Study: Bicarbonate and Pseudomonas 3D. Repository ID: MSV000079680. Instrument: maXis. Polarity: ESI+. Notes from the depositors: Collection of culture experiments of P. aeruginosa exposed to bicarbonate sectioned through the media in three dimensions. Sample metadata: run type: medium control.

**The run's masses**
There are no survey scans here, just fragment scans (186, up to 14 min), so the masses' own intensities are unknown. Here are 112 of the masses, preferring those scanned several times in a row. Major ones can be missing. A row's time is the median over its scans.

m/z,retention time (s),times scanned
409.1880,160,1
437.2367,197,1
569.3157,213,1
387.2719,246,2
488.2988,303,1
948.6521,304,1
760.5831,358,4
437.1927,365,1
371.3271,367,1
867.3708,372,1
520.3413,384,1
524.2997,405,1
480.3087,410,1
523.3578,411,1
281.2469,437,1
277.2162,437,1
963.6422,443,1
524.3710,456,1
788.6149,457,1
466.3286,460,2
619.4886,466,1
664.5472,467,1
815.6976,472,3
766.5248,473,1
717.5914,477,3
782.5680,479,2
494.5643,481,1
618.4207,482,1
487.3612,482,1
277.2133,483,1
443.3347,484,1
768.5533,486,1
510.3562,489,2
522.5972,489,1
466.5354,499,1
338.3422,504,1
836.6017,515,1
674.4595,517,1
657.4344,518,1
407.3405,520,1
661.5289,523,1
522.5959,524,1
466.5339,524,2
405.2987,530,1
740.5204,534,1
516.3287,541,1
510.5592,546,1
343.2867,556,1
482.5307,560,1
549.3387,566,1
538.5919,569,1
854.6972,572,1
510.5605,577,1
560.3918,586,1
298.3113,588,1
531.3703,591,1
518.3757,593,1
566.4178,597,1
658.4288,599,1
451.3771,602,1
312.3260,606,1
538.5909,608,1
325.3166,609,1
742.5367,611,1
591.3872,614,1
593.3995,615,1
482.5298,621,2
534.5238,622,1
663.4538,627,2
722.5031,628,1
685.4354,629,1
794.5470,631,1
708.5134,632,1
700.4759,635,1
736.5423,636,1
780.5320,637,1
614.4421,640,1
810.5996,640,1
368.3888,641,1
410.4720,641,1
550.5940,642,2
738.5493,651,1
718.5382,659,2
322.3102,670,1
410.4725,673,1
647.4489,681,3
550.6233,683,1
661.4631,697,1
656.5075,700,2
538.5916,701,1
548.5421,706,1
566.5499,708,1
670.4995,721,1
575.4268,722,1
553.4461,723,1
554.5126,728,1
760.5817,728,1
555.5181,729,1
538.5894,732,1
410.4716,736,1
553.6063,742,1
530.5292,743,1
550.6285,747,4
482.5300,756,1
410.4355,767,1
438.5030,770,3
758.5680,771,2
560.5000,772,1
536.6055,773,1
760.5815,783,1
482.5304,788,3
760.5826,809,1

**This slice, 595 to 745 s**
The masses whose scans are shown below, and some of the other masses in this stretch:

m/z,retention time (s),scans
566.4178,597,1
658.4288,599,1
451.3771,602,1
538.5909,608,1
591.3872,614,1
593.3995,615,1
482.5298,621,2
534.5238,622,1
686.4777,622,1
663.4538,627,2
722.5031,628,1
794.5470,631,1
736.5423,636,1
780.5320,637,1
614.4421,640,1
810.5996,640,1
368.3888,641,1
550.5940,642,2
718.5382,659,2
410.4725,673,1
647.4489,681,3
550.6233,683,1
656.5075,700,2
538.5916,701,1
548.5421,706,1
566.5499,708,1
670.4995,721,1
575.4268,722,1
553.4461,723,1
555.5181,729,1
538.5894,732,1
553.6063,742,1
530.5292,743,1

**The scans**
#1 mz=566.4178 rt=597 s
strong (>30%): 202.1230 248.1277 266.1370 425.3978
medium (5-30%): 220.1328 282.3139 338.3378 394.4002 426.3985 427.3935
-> LPE 24:0, C29H60NO7P, [M+H]+; lysophosphatidylethanolamine by its class-specific fragments.
Peak assignments: 202.1230 = C13H16NO+; 220.1328 = C13H18NO2+; 248.1277 = C14H18NO3+; 266.1370 = C14H20NO4+; 282.3139 = C19H40N+; 425.3978 = C27H53O3+

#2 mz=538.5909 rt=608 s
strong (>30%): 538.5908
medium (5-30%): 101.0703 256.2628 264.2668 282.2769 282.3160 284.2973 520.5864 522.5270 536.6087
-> Ion formula probably C36H76NO+. This scan alone may not settle the call.

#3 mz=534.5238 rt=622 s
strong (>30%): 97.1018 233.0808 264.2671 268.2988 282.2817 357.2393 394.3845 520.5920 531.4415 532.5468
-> Fragments are those of a ceramide. Mass fits Cer 18:1;O2/17:0, C35H69NO3, as [M+H-H2O]+.
Peak assignments: 97.1018 = C7H13+; 264.2671 = C18H34N+; 268.2988 = C18H38N+

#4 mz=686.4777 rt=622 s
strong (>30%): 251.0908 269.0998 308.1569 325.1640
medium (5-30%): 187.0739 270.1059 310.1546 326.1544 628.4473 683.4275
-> Formula candidates: C37H69NO8P+, score 0.32. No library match.

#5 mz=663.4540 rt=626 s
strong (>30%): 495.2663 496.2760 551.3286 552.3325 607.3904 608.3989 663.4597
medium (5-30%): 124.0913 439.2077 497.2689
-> Tentative: Tris(2,4-di-tert-butylphenyl)phosphate (C42H63O4P, [M+H]+), CC(C)(C)c1ccc(OP(=O)(Oc2ccc(C(C)(C)C)cc2C(C)(C)C)Oc2ccc(C(C)(C)C)cc2C(C)(C)C)c(C(C)(C)C)c1, or a close isomer.
Peak assignments: 495.2663 = C30H40O4P+; 496.2760 = C30H41O4P+•; 551.3286 = C34H48O4P+; 552.3325 = C34H49O4P+•; 607.3904 = C38H56O4P+ loss of C4H8; 608.3989 = C38H57O4P+•

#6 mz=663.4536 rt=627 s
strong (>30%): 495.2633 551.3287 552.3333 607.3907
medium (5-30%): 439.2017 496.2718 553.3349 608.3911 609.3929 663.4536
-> C42H63O4P, [M+H]+: Tris(2,4-di-tert-butylphenyl)phosphate or an isomer (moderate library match). CC(C)(C)c1ccc(OP(=O)(Oc2ccc(C(C)(C)C)cc2C(C)(C)C)Oc2ccc(C(C)(C)C)cc2C(C)(C)C)c(C(C)(C)C)c1.
Peak assignments: 439.2017 = C26H32O4P+; 495.2633 = C30H40O4P+; 496.2718 = C30H41O4P+•; 551.3287 = C34H48O4P+; 607.3907 = C38H56O4P+ loss of C4H8; 663.4536 = precursor

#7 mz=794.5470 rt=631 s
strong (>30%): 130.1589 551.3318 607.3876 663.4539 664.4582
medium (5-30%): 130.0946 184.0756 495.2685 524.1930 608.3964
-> Small ions: 130.1589 C8H20N+. No formula scored well. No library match.

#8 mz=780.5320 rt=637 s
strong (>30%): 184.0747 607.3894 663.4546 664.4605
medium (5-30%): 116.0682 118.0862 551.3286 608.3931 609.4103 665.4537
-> Small ions: 118.0862 C5H12NO2+. No formula scored well. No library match.

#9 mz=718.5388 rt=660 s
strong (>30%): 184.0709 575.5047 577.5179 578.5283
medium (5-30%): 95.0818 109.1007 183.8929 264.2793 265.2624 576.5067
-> Composition C39H77NO8P+; not identified further. Estimated probability 0.98. Likely class: Glycerophospholipids.
Peak assignments: 109.1007 = C8H13+; 575.5047 = C37H67O4+; 577.5179 = C37H69O4+; 578.5283 = C33H73NO4P+

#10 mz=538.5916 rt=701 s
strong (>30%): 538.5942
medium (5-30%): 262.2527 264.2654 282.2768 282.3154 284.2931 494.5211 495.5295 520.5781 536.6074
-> Ion formula probably C36H76NO+. This scan alone may not settle the call.

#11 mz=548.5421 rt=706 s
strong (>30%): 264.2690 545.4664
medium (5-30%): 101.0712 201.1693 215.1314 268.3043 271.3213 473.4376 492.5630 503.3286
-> Cer 18:1;O2/18:0, C36H71NO3, [M+H-H2O]+; ceramide by its class-specific fragments.
Peak assignments: 264.2690 = C18H34N+

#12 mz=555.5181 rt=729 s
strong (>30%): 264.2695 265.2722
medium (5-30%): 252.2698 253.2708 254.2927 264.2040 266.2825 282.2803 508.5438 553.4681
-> No formula scored well. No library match.

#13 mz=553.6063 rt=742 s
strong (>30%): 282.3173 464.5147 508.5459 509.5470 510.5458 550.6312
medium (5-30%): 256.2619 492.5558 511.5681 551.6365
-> Precursor loses C2H7N to 508.5459. No formula scored well. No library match.

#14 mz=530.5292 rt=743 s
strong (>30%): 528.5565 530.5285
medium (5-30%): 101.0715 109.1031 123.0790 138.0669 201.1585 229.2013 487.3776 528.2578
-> Ion formula probably C34H69NNaO+. Another ion of the same compound would help confirm this. Much of the strong signal is not assigned to this ion.

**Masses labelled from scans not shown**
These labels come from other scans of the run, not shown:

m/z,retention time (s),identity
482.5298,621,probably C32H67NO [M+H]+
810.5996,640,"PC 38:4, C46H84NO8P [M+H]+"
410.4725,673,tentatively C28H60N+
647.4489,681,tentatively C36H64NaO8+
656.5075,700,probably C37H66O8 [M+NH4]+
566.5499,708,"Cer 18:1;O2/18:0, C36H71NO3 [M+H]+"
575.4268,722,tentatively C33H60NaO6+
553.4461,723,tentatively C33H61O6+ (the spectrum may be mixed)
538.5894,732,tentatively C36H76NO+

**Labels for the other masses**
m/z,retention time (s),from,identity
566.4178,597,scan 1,"LPE 24:0, C29H60NO7P [M+H]+"
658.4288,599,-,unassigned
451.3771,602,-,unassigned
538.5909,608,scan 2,tentatively C36H76NO+
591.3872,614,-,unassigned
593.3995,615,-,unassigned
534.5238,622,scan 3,"Cer 18:1;O2/17:0, C35H69NO3 [M+H-H2O]+"
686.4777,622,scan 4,unassigned
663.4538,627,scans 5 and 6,"tentatively Tris(2,4-di-tert-butylphenyl)phosphate or an isomer, C42H63O4P [M+H]+, usually a lab contaminant"
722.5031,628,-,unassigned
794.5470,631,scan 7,unassigned
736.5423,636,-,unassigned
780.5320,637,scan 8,unassigned
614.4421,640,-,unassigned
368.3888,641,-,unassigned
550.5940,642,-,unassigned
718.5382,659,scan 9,C39H77NO8P+
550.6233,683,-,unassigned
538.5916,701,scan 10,tentatively C36H76NO+
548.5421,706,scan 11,"Cer 18:1;O2/18:0, C36H71NO3 [M+H-H2O]+"
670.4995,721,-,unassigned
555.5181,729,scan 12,unassigned
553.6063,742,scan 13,unassigned
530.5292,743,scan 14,tentatively C34H69NNaO+ (the spectrum may be mixed)